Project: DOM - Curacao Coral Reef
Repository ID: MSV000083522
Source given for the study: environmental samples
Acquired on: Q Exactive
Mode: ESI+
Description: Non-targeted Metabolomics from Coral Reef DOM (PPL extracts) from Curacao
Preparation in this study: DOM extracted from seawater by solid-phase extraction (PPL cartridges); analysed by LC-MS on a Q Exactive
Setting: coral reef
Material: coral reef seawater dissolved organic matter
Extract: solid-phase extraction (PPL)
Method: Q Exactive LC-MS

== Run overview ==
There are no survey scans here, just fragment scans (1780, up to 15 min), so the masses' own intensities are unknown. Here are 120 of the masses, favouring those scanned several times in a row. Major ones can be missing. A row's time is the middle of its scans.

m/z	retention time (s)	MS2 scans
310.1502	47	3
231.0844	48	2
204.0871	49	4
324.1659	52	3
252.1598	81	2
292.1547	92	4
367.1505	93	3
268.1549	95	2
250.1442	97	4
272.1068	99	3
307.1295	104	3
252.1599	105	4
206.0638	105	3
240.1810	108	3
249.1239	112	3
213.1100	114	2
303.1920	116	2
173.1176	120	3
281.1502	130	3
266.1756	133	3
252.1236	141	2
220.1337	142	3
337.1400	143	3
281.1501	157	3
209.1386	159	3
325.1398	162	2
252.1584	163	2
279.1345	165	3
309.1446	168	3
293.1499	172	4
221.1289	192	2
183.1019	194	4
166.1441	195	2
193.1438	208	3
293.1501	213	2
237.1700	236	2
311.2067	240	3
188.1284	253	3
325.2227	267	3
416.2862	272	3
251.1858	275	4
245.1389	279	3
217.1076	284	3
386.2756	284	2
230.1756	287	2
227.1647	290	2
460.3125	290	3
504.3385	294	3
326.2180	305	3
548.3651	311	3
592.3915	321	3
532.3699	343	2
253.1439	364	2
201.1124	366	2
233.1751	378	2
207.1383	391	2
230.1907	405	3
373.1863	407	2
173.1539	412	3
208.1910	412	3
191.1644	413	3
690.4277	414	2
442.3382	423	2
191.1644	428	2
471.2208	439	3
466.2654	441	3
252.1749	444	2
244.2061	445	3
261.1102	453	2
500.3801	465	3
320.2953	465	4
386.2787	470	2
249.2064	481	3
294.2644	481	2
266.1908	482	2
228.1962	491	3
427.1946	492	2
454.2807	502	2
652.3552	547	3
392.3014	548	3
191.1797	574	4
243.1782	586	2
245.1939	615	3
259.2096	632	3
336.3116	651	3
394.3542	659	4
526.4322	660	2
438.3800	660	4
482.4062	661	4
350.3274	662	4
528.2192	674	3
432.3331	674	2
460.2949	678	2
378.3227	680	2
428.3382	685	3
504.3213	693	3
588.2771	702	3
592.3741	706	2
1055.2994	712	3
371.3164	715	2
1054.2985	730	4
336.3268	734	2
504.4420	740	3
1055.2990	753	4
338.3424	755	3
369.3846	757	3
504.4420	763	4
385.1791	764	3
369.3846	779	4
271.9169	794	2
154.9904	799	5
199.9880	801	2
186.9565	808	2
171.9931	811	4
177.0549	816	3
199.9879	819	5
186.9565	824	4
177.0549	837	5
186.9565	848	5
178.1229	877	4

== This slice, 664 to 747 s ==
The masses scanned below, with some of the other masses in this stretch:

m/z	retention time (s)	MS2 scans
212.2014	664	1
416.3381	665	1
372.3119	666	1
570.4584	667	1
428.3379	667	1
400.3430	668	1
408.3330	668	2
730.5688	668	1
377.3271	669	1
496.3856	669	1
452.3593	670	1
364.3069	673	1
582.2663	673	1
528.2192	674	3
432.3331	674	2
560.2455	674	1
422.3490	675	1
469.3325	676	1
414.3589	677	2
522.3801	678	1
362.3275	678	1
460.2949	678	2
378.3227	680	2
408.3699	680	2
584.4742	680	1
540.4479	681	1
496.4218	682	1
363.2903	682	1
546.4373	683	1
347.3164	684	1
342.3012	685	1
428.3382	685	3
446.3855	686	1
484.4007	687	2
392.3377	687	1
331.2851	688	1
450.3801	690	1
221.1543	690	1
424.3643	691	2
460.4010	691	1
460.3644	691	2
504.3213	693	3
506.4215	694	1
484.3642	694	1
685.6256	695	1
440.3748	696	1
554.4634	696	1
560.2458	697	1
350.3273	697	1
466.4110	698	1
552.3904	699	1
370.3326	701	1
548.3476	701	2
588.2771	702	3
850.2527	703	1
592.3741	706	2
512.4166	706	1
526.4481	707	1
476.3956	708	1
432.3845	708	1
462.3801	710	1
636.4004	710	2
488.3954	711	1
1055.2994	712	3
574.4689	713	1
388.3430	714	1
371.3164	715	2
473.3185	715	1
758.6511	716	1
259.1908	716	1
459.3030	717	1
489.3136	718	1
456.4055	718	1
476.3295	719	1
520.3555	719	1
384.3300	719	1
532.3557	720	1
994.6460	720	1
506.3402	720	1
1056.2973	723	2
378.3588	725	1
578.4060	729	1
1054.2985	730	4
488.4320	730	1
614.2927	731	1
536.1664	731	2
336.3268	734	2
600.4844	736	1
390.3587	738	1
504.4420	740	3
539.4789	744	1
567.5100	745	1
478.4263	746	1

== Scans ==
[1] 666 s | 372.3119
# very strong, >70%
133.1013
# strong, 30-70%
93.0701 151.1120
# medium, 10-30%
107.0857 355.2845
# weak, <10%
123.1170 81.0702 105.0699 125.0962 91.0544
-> Ion C21H42NO4+, likely [M+NH4]+ of C21H38O4; structure open. (p = 0.77).
Peak formulas, by exact mass: 81.0702: C6H9+; 91.0544: C7H7+; 93.0701: C7H9+; 105.0699: C8H9+; 107.0857: C8H11+; 123.1170: C9H15+; 125.0962: C8H13O+; 133.1013: C10H13+; 151.1120: C10H15O+; 355.2845: C21H39O4+ (loss of NH3)

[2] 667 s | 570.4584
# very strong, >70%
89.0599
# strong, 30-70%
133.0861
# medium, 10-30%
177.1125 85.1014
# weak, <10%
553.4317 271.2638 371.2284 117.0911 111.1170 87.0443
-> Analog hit: Polidocanol | CCCCCCCCCCCCOCCOCCOCCOCCOCCOCCOCCOCCOCCO | [M+NH4]+ | delta -30.0106 | -CH2O. 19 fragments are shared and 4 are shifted. Ion C29H64NO9+, neutral C29H60O9. The link is tentative.
Peak formulas, by exact mass: 85.1014: C6H13+; 87.0443: C4H7O2+; 89.0599: C4H9O2+; 111.1170: C8H15+; 117.0911: C6H13O2+; 133.0861: C6H13O3+; 177.1125: C8H17O4+; 271.2638: C17H35O2+; 371.2284: C16H35O9+ (loss of C13H29N); 553.4317: C29H61O9+ (loss of NH3)

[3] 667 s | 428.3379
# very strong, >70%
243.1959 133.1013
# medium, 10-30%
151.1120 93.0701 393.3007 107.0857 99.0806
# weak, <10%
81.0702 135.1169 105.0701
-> Ion C24H46NO5+, likely [M+NH4]+ of C24H42O5; structure open. (p = 0.99).
Peak formulas, by exact mass: 81.0702: C6H9+; 93.0701: C7H9+; 99.0806: C6H11O+; 105.0701: C8H9+; 107.0857: C8H11+; 133.1013: C10H13+; 135.1169: C10H15+; 151.1120: C10H15O+; 243.1959: C14H27O3+ (loss of C10H19NO2); 393.3007: C24H41O4+ (loss of H2O + NH3)

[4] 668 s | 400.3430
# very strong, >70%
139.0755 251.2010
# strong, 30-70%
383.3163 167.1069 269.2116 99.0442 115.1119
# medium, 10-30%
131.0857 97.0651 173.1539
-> Composition C23H46NO4+; not identified further. (p = 0.99).
Peak formulas, by exact mass: 97.0651: C6H9O+; 99.0442: C5H7O2+; 115.1119: C7H15O+; 131.0857: C10H11+; 139.0755: C8H11O2+; 167.1069: C10H15O2+; 173.1539: C10H21O2+; 269.2116: C16H29O3+ (loss of C7H17NO); 383.3163: C23H43O4+ (loss of NH3)

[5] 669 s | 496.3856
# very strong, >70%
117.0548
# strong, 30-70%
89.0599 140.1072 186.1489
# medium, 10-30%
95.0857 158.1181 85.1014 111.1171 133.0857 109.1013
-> Composition C25H54NO8+; not identified further. (p = 0.99).
Peak formulas, by exact mass: 85.1014: C6H13+; 89.0599: C4H9O2+; 95.0857: C7H11+; 109.1013: C8H13+; 111.1171: C8H15+; 117.0548: C5H9O3+; 133.0857: C6H13O3+; 158.1181: C8H16NO2+; 186.1489: C10H20NO2+

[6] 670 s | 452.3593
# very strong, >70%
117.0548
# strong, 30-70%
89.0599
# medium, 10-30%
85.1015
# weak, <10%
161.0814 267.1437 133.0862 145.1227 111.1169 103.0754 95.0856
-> Ion C23H50NO7+, likely [M+NH4]+ of C23H46O7; structure open. (p = 0.97).
Peak formulas, by exact mass: 85.1015: C6H13+; 89.0599: C4H9O2+; 95.0856: C7H11+; 103.0754: C5H11O2+; 111.1169: C8H15+; 117.0548: C5H9O3+; 133.0862: C6H13O3+; 145.1227: C8H17O2+; 161.0814: C7H13O4+; 267.1437: C11H23O7+ (loss of C12H27N)

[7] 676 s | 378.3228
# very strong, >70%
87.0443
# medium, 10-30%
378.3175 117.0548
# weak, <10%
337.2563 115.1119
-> Ion C20H44NO5+, likely [M+NH4]+ of C20H40O5; structure open. (p = 0.92).
Chance of each structure for C20H40O5 [M+NH4]+: 2-[2-(2-dodecoxyethoxy)ethoxy]ethyl acetate, CCCCCCCCCCCCOCCOCCOCCOC(C)=O (0.07); methyl 3-[2-(2-dodecoxyethoxy)ethoxy]propanoate, CCCCCCCCCCCCOCCOCCOCCC(=O)OC (0.04); something else (0.89)
Peak formulas, by exact mass: 87.0443: C4H7O2+; 115.1119: C7H15O+; 117.0548: C5H9O3+; 378.3175: precursor

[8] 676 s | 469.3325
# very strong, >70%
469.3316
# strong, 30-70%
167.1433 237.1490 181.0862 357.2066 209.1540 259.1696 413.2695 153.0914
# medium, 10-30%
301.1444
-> Composition C30H45O4+; not identified further. (p = 0.98).
Peak formulas, by exact mass: 153.0914: C9H13O2+; 167.1433: C11H19O+; 181.0862: C10H13O3+; 209.1540: C13H21O2+; 237.1490: C14H21O3+; 259.1696: C17H23O2+; 301.1444: C18H21O4+ (loss of C12H24); 357.2066: C22H29O4+ (loss of C8H16); 413.2695: C26H37O4+ (loss of C4H8); 469.3316: precursor

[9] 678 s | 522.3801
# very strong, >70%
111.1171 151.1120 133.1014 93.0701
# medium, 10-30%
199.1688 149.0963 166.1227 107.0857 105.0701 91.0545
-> Composition C30H52NO6+; not identified further. (p = 0.98).
Peak formulas, by exact mass: 91.0545: C7H7+; 93.0701: C7H9+; 105.0701: C8H9+; 107.0857: C8H11+; 111.1171: C8H15+; 133.1014: C10H13+; 149.0963: C10H13O+; 151.1120: C10H15O+; 166.1227: C10H16NO+; 199.1688: C12H23O2+

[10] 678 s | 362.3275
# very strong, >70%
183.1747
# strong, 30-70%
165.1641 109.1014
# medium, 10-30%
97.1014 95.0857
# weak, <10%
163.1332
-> Ion C20H44NO4+, likely [M+NH4]+ of C20H40O4; structure open. (p = 0.98).
Peak formulas, by exact mass: 95.0857: C7H11+; 97.1014: C7H13+; 109.1014: C8H13+; 163.1332: C8H19O3+ (loss of C12H25NO); 165.1641: C12H21+; 183.1747: C12H23O+

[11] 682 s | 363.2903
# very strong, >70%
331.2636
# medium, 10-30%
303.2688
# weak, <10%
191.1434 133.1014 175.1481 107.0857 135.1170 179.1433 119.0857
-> Composition C23H39O3+; not identified further. (p = 1.00).
Peak formulas, by exact mass: 107.0857: C8H11+; 119.0857: C9H11+; 133.1014: C10H13+; 135.1170: C10H15+; 175.1481: C13H19+ (loss of C10H20O3); 179.1433: C12H19O+ (loss of C11H20O2); 191.1434: C13H19O+ (loss of C10H20O2); 303.2688: C21H35O+ (loss of C2H4O2); 331.2636: C22H35O2+ (loss of CH4O)

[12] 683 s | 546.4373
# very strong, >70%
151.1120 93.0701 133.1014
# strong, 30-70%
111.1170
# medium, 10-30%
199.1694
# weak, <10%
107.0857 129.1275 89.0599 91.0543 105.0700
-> Ion formula probably C30H60NO7+. (p = 0.64).
Peak formulas, by exact mass: 91.0543: C7H7+; 93.0701: C7H9+; 105.0700: C8H9+; 107.0857: C8H11+; 111.1170: C8H15+; 129.1275: C8H17O+; 133.1014: C10H13+; 151.1120: C10H15O+; 199.1694: C12H23O2+

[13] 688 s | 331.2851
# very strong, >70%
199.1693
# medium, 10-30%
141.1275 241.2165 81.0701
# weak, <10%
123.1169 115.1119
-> Ion C19H39O4+, likely [M+H]+ of C19H38O4; structure open. (p = 0.99).
Peak formulas, by exact mass: 81.0701: C6H9+; 115.1119: C7H15O+; 123.1169: C9H15+; 141.1275: C9H17O+ (loss of C10H22O3); 199.1693: C12H23O2+ (loss of C7H16O2); 241.2165: C15H29O2+ (loss of C4H10O2)

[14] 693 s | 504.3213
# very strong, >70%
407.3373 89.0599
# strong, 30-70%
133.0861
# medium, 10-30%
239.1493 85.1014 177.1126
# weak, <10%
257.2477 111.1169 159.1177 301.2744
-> Likely C12-alkyl-5-ethoxy-sulfate, CCCCCCCCCCCCOCCOCCOCCOCCOCCOS(=O)(=O)O or a close isomer (C22H46O9S, [M+NH4]+). (p = 0.73).
Peak formulas, by exact mass: 85.1014: C6H13+; 89.0599: C4H9O2+; 111.1169: C8H15+; 133.0861: C6H13O3+; 159.1177: C12H15+; 177.1126: C8H17O4+; 239.1493: C10H23O6+; 257.2477: C16H33O2+; 301.2744: C18H37O3+; 407.3373: C22H47O6+ (loss of H3NO3S)

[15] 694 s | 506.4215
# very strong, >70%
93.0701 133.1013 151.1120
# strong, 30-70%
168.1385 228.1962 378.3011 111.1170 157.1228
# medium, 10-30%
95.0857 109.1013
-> Composition C31H56NO4+; not identified further. (p = 0.96).
Peak formulas, by exact mass: 93.0701: C7H9+; 95.0857: C7H11+; 109.1013: C8H13+; 111.1170: C8H15+; 133.1013: C10H13+; 151.1120: C10H15O+; 157.1228: C9H17O2+; 168.1385: C10H18NO+; 228.1962: C13H26NO2+; 378.3011: C23H40NO3+ (loss of C8H16O)

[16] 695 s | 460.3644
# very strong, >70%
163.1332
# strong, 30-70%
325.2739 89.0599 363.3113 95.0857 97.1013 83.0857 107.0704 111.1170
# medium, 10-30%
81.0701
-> Ion C25H50NO6+, likely [M+NH4]+ of C25H46O6; structure open. This scan alone may not settle the call. (p = 0.80).
Peak formulas, by exact mass: 81.0701: C6H9+; 83.0857: C6H11+; 95.0857: C7H11+; 97.1013: C7H13+; 107.0704: C4H11O3+; 111.1170: C8H15+; 163.1332: C8H19O3+; 325.2739: C20H37O3+ (loss of C5H13NO3); 363.3113: C20H43O5+ (loss of C5H7NO)

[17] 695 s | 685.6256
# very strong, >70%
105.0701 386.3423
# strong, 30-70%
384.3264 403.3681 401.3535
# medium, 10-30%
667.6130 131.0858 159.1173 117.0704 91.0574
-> Ion C44H81N2O3+, likely [M+H]+ of C44H80N2O3; structure open. (p = 0.79). Likely class: Fatty Acyls.
Peak formulas, by exact mass: 105.0701: C8H9+; 117.0704: C9H9+; 131.0858: C10H11+; 159.1173: C12H15+; 384.3264: C26H42NO+; 386.3423: C26H44NO+; 401.3535: C26H45N2O+; 403.3681: C26H47N2O+; 667.6130: C44H79N2O2+ (loss of H2O)

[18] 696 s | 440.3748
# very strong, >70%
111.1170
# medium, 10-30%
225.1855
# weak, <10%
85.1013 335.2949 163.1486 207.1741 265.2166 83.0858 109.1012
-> Ion formula probably C26H50NO4+. (p = 0.84).
Peak formulas, by exact mass: 83.0858: C6H11+; 85.1013: C6H13+; 109.1012: C8H13+; 111.1170: C8H15+; 163.1486: C12H19+; 207.1741: C14H23O+; 225.1855: C14H25O2+; 265.2166: C17H29O2+ (loss of C9H21NO2); 335.2949: C22H39O2+ (loss of C4H11NO2)

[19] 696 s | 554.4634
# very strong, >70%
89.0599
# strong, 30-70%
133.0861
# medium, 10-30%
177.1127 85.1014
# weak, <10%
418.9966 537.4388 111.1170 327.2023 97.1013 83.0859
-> Ion C29H64NO8+, likely [M+NH4]+ of C29H60O8; structure open. (p = 0.95). Likely class: Organooxygen compounds.
Chance of each structure for C29H60O8 [M+NH4]+: CCCCCCCCCCCCCCCOCCOCCOCCOCCOCCOCCOCCO (0.48); something else (0.52)
Peak formulas, by exact mass: 83.0859: C6H11+; 85.1014: C6H13+; 97.1013: C7H13+; 111.1170: C8H15+; 327.2023: C14H31O8+

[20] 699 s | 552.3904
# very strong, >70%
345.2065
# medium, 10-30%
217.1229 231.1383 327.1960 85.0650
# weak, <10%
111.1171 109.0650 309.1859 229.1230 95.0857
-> Ion formula probably C31H54NO7+. This spectrum alone may not be enough to confirm it. Some main peaks are unassigned, so the spectrum may be mixed.

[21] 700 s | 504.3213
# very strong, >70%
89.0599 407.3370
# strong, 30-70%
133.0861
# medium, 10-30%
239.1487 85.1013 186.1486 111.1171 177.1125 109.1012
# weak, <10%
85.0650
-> Likely C12-alkyl-5-ethoxy-sulfate, CCCCCCCCCCCCOCCOCCOCCOCCOCCOS(=O)(=O)O or a close isomer (C22H46O9S, [M+NH4]+). (p = 0.71).
Peak formulas, by exact mass: 85.0650: C5H9O+; 85.1013: C6H13+; 89.0599: C4H9O2+; 109.1012: C8H13+; 111.1171: C8H15+; 133.0861: C6H13O3+; 177.1125: C8H17O4+; 186.1486: C10H20NO2+; 239.1487: C10H23O6+; 407.3370: C22H47O6+ (loss of H3NO3S)

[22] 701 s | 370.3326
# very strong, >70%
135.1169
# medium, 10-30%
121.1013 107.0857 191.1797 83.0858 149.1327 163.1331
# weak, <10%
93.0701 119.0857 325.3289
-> Ion formula probably C22H44NO3+. (p = 0.78).
Peak formulas, by exact mass: 83.0858: C6H11+; 93.0701: C7H9+; 107.0857: C8H11+; 119.0857: C9H11+; 121.1013: C9H13+; 135.1169: C10H15+; 149.1327: C11H17+; 163.1331: C8H19O3+; 191.1797: C14H23+

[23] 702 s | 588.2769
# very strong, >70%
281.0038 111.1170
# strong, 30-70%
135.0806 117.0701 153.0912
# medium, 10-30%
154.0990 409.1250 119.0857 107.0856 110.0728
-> By mass alone: 153.0912 C9H13O2+, 135.0806 C9H11O+, 119.0857 C9H11+, 117.0701 C9H9+, 111.1170 C8H15+, 107.0856 C8H11+.

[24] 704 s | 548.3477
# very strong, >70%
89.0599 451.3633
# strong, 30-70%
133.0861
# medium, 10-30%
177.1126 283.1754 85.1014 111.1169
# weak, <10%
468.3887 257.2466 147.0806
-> [M+NH4]+ of C24H50O10S; a weak lead is CCCCCCCCCCCCOCCOCCOCCOCCOCCOCCOS(=O)(=O)O or something close to it. (p = 0.68).
Peak formulas, by exact mass: 85.1014: C6H13+; 89.0599: C4H9O2+; 111.1169: C8H15+; 133.0861: C6H13O3+; 147.0806: C10H11O+; 177.1126: C8H17O4+; 283.1754: C12H27O7+; 451.3633: C24H51O7+ (loss of H3NO3S)

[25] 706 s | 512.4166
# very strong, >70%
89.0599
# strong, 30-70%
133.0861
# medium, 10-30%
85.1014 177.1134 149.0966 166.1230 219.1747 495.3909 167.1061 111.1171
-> Ion C26H58NO8+, likely [M+NH4]+ of C26H54O8; structure open. (p = 0.91).
Peak formulas, by exact mass: 85.1014: C6H13+; 89.0599: C4H9O2+; 111.1171: C8H15+; 133.0861: C6H13O3+; 149.0966: C10H13O+; 166.1230: C10H16NO+; 167.1061: C10H15O2+; 219.1747: C15H23O+; 495.3909: C26H55O8+ (loss of NH3)

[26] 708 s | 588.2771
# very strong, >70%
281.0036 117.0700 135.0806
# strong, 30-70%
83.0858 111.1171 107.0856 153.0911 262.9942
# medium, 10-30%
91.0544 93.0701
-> Tentative formulas, best first: C26H42N3O12+, score 0.22. By mass alone: 153.0911 C9H13O2+, 135.0806 C9H11O+, 117.0700 C9H9+, 111.1171 C8H15+, 107.0856 C8H11+, 93.0701 C7H9+, 91.0544 C7H7+, 83.0858 C6H11+. Commonly read as 91.0544 (benzyl or tropylium), though other structures fit.

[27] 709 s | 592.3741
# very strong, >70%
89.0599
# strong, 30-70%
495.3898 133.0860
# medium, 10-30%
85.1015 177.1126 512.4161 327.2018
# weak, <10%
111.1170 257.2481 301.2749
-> [M+NH4]+ of C26H54O11S; a weak lead is CCCCCCCCCCCCOCCOCCOCCOCCOCCOCCOCCOS(=O)(=O)O or something close to it. (p = 0.56).
Peak formulas, by exact mass: 85.1015: C6H13+; 89.0599: C4H9O2+; 111.1170: C8H15+; 133.0860: C6H13O3+; 177.1126: C8H17O4+; 257.2481: C16H33O2+; 301.2749: C18H37O3+; 327.2018: C14H31O8+; 495.3898: C26H55O8+ (loss of H3NO3S)

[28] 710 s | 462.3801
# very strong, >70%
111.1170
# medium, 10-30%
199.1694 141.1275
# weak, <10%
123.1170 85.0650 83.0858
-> Ion formula probably C25H52NO6+. (p = 0.71).
Peak formulas, by exact mass: 83.0858: C6H11+; 85.0650: C5H9O+; 111.1170: C8H15+; 123.1170: C9H15+; 141.1275: C9H17O+; 199.1694: C12H23O2+

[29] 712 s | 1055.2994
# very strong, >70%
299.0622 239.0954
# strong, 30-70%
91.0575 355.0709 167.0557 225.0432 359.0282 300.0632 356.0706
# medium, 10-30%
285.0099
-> Reads as siloxane background ion. (p = 0.95)

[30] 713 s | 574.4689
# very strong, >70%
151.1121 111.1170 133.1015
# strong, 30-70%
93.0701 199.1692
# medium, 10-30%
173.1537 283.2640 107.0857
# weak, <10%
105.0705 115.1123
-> Ion formula probably C32H64NO7+. Another ion of the same compound would help confirm this. (p = 0.89).
Peak formulas, by exact mass: 93.0701: C7H9+; 105.0705: C8H9+; 107.0857: C8H11+; 111.1170: C8H15+; 115.1123: C7H15O+; 133.1015: C10H13+; 151.1121: C10H15O+; 173.1537: C10H21O2+; 199.1692: C12H23O2+; 283.2640: C18H35O2+

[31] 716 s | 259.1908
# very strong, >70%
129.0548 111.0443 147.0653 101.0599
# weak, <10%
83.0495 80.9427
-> Composition C14H27O4+; not identified further. (p = 1.00). Likely class: Fatty Acyls.
Peak formulas, by exact mass: 83.0495: C5H7O+ (loss of C9H20O3); 101.0599: C5H9O2+ (loss of C9H18O2); 111.0443: C6H7O2+; 129.0548: C6H9O3+ (loss of C8H18O); 147.0653: C6H11O4+ (loss of C8H16)

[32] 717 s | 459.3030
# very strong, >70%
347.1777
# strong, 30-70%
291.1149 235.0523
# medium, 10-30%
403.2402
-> Composition C28H44O3P+; not identified further. (p = 0.98).
Peak formulas, by exact mass: 235.0523: C12H12O3P+; 291.1149: C16H20O3P+ (loss of C12H24); 347.1777: C20H28O3P+ (loss of C8H16); 403.2402: C24H36O3P+ (loss of C4H8)

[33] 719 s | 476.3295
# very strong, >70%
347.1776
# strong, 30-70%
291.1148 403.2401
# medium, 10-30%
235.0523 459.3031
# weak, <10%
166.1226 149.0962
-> Tentatively bis(2,4-ditert-butylphenyl) hydrogen phosphite, CC(C)(C)c1ccc(OP(O)Oc2ccc(C(C)(C)C)cc2C(C)(C)C)c(C(C)(C)C)c1 (C28H43O3P, [M+NH4]+). (p = 0.56). Likely class: Benzene and substituted derivatives.
Chance of each structure for C28H43O3P [M+NH4]+: bis(2,4-ditert-butylphenyl) hydrogen phosphite, CC(C)(C)c1ccc(OP(O)Oc2ccc(C(C)(C)C)cc2C(C)(C)C)c(C(C)(C)C)c1 (0.56); something else (0.44)
Peak formulas, by exact mass: 235.0523: C12H12O3P+; 291.1148: C16H20O3P+ (loss of C12H27N); 347.1776: C20H28O3P+ (loss of C8H19N); 403.2401: C24H36O3P+ (loss of C4H11N); 459.3031: C28H44O3P+ (loss of NH3)

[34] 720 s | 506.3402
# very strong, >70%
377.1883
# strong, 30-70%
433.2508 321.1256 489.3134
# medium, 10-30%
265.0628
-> Tentatively bis(2,4-ditert-butylphenyl) methyl phosphate, COP(=O)(Oc1ccc(C(C)(C)C)cc1C(C)(C)C)Oc1ccc(C(C)(C)C)cc1C(C)(C)C (C29H45O4P, [M+NH4]+). (p = 0.64).
Chance of each structure for C29H45O4P [M+NH4]+: bis(2,4-ditert-butylphenyl) methyl phosphate, COP(=O)(Oc1ccc(C(C)(C)C)cc1C(C)(C)C)Oc1ccc(C(C)(C)C)cc1C(C)(C)C (0.64); something else (0.36)
Peak formulas, by exact mass: 265.0628: C13H14O4P+; 321.1256: C17H22O4P+ (loss of C12H27N); 377.1883: C21H30O4P+ (loss of C8H19N); 433.2508: C25H38O4P+ (loss of C4H11N); 489.3134: C29H46O4P+ (loss of NH3)

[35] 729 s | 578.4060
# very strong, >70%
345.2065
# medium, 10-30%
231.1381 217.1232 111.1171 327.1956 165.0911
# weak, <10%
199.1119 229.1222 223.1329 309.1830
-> Ion formula probably C33H56NO7+. (p = 0.60).
Peak formulas, by exact mass: 111.1171: C8H15+; 165.0911: C10H13O2+; 199.1119: C14H15O+; 217.1232: C14H17O2+; 223.1329: C13H19O3+; 229.1222: C15H17O2+; 231.1381: C15H19O2+; 345.2065: C21H29O4+

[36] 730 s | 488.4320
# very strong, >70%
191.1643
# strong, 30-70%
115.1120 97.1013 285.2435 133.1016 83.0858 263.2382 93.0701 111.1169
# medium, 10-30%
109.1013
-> Ion C28H58NO5+, likely [M+NH4]+ of C28H54O5; structure open. (p = 0.98).
Peak formulas, by exact mass: 83.0858: C6H11+; 93.0701: C7H9+; 97.1013: C7H13+; 109.1013: C8H13+; 111.1169: C8H15+; 115.1120: C7H15O+; 133.1016: C10H13+; 191.1643: C10H23O3+; 263.2382: C18H31O+; 285.2435: C17H33O3+

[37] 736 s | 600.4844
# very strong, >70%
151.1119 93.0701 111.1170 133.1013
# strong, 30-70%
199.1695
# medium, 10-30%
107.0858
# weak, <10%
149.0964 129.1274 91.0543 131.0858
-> Ion formula probably C34H66NO7+. Another ion of the same compound would help confirm this. (p = 0.82).
Peak formulas, by exact mass: 91.0543: C7H7+; 93.0701: C7H9+; 107.0858: C8H11+; 111.1170: C8H15+; 129.1274: C8H17O+; 131.0858: C10H11+; 133.1013: C10H13+; 149.0964: C10H13O+; 151.1119: C10H15O+; 199.1695: C12H23O2+

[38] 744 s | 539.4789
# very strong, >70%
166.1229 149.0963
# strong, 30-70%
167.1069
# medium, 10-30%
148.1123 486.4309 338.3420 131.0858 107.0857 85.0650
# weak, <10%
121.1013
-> Ion C32H63N2O4+, likely [M+NH4]+ of C32H59NO4; structure open. (p = 0.91).
Peak formulas, by exact mass: 85.0650: C5H9O+; 107.0857: C8H11+; 121.1013: C9H13+; 131.0858: C10H11+; 148.1123: C10H14N+; 149.0963: C10H13O+; 166.1229: C10H16NO+; 167.1069: C10H15O2+; 338.3420: C22H44NO+; 486.4309: C32H56NO2+ (loss of 2 H2O + NH3)

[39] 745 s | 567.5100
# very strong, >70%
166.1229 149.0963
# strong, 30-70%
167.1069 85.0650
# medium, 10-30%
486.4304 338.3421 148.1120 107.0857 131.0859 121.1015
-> Tentative formulas, best first: C34H67N2O4+, score 0.75. Assuming C34H67N2O4+: fragment formulas: 486.4304 C32H56NO2+, 338.3421 C22H44NO+, 167.1069 C10H15O2+, 166.1229 C10H16NO+, 149.0963 C10H13O+, 148.1120 C10H14N+, 131.0859 C10H11+, 121.1015 C9H13+, 107.0857 C8H11+, 85.0650 C5H9O+.

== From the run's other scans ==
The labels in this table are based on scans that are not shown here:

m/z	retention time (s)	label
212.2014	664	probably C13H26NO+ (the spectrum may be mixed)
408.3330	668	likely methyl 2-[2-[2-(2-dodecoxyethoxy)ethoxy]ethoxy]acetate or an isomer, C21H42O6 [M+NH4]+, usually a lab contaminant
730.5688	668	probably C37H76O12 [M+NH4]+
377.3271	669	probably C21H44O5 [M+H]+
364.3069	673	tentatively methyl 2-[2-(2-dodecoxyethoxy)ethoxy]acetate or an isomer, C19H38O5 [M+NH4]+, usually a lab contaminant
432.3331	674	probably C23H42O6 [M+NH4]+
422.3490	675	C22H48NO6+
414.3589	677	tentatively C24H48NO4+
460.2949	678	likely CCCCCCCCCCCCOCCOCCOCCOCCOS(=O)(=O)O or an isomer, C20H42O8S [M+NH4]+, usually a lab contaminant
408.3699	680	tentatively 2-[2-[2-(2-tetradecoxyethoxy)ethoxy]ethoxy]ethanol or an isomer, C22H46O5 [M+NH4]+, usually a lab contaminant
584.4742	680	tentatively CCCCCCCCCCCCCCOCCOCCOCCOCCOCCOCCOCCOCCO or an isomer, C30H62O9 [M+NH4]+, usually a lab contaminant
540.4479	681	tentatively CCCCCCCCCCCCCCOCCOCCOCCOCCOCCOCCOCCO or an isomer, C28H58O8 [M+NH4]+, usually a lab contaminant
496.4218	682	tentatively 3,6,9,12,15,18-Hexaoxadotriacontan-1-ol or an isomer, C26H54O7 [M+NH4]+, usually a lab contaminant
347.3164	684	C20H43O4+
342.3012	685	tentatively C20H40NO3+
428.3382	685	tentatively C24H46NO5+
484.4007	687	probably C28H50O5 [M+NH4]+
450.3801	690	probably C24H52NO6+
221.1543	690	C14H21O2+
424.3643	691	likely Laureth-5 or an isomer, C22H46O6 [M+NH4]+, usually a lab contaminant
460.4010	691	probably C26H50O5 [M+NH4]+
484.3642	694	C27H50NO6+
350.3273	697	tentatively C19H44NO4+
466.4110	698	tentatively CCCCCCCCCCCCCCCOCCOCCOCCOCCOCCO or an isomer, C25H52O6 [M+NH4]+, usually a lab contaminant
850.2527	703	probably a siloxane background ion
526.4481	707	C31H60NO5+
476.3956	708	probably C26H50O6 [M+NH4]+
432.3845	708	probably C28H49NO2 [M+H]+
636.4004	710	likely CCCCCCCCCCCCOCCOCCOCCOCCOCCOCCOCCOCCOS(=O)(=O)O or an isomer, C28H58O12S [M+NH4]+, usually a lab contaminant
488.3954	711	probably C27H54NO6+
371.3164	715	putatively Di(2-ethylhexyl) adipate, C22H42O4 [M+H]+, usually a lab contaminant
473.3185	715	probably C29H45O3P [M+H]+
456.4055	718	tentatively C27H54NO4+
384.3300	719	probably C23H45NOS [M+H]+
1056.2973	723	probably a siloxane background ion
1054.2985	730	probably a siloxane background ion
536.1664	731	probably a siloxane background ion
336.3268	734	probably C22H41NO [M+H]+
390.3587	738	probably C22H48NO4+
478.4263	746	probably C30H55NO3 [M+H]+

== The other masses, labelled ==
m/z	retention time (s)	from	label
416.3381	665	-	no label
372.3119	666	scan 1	probably C21H38O4 [M+NH4]+
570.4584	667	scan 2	probably C29H60O9 [M+NH4]+, in a PEG-type series, so probably a contaminant
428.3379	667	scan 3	probably C24H42O5 [M+NH4]+
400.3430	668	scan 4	C23H46NO4+
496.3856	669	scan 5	C25H54NO8+
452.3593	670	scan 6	probably C23H46O7 [M+NH4]+
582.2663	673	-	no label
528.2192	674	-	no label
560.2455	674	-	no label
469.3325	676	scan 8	C30H45O4+
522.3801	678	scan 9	C30H52NO6+
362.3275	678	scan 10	probably C20H40O4 [M+NH4]+
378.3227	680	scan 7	probably C20H40O5 [M+NH4]+
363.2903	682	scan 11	C23H39O3+
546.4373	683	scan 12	tentatively C30H60NO7+
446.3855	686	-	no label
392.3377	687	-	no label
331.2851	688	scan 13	probably C19H38O4 [M+H]+
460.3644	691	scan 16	probably C25H46O6 [M+NH4]+
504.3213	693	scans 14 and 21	likely C12-alkyl-5-ethoxy-sulfate or an isomer, C22H46O9S [M+NH4]+, usually a lab contaminant
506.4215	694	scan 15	C31H56NO4+
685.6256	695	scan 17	probably C44H80N2O3 [M+H]+
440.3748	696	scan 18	tentatively C26H50NO4+
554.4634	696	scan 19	probably C29H60O8 [M+NH4]+, in a PEG-type series, so probably a contaminant
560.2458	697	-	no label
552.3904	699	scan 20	tentatively C31H54NO7+ (the spectrum may be mixed)
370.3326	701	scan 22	tentatively C22H44NO3+
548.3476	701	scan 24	tentatively CCCCCCCCCCCCOCCOCCOCCOCCOCCOCCOS(=O)(=O)O or an isomer, C24H50O10S [M+NH4]+, usually a lab contaminant
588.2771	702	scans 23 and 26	no label
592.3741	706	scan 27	tentatively CCCCCCCCCCCCOCCOCCOCCOCCOCCOCCOCCOS(=O)(=O)O or an isomer, C26H54O11S [M+NH4]+, usually a lab contaminant
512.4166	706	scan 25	probably C26H54O8 [M+NH4]+
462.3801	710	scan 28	tentatively C25H52NO6+
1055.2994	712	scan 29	probably a siloxane background ion
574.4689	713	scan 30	tentatively C32H64NO7+
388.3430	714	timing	probably [M+NH4]+ of the molecule that gives 371.3164 (putatively Di(2-ethylhexyl) adipate), usually a lab contaminant
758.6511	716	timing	probably [2M+NH4]+ of the molecule that gives 371.3164 (putatively Di(2-ethylhexyl) adipate), usually a lab contaminant
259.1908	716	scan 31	C14H27O4+
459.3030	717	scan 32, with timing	probably [M+H]+ of the molecule that gives 476.3295 (C28H43O3P), usually a lab contaminant
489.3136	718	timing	probably [M+H]+ of the molecule that gives 506.3402 (tentatively bis(2,4-ditert-butylphenyl) methyl phosphate), usually a lab contaminant
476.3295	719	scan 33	tentatively bis(2,4-ditert-butylphenyl) hydrogen phosphite, C28H43O3P [M+NH4]+, usually a lab contaminant
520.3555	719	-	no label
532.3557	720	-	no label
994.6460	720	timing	probably [2M+NH4]+ of the molecule that gives 506.3402 (tentatively bis(2,4-ditert-butylphenyl) methyl phosphate), usually a lab contaminant
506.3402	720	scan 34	tentatively bis(2,4-ditert-butylphenyl) methyl phosphate, C29H45O4P [M+NH4]+, usually a lab contaminant
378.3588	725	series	probably an ethoxylated polymer, in a series 44.026 Da apart in neutral mass
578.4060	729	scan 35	tentatively C33H56NO7+
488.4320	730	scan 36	probably C28H54O5 [M+NH4]+
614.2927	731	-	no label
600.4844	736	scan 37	tentatively C34H66NO7+
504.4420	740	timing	probably [M+H-H2O]+ of the molecule that gives 539.4789 (C32H59NO4)
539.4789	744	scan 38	probably C32H59NO4 [M+NH4]+
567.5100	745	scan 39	no label

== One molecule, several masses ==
- At 715 s, 3 masses probably come from one molecule, putatively Di(2-ethylhexyl) adipate (C22H42O4), usually a lab contaminant: 371.3164 [M+H]+, 388.3430 [M+NH4]+ and 758.6511 [2M+NH4]+.
- At 719 s, 2 masses probably come from one molecule, tentatively bis(2,4-ditert-butylphenyl) hydrogen phosphite (C28H43O3P), usually a lab contaminant: 476.3295 [M+NH4]+ and 459.3030 [M+H]+.
- At 720 s, 3 masses probably come from one molecule, tentatively bis(2,4-ditert-butylphenyl) methyl phosphate (C29H45O4P), usually a lab contaminant: 506.3402 [M+NH4]+, 489.3136 [M+H]+ and 994.6460 [2M+NH4]+.
- At 744 s, 2 masses probably come from one molecule, C32H59NO4: 539.4789 [M+NH4]+ and 504.4420 [M+H-H2O]+.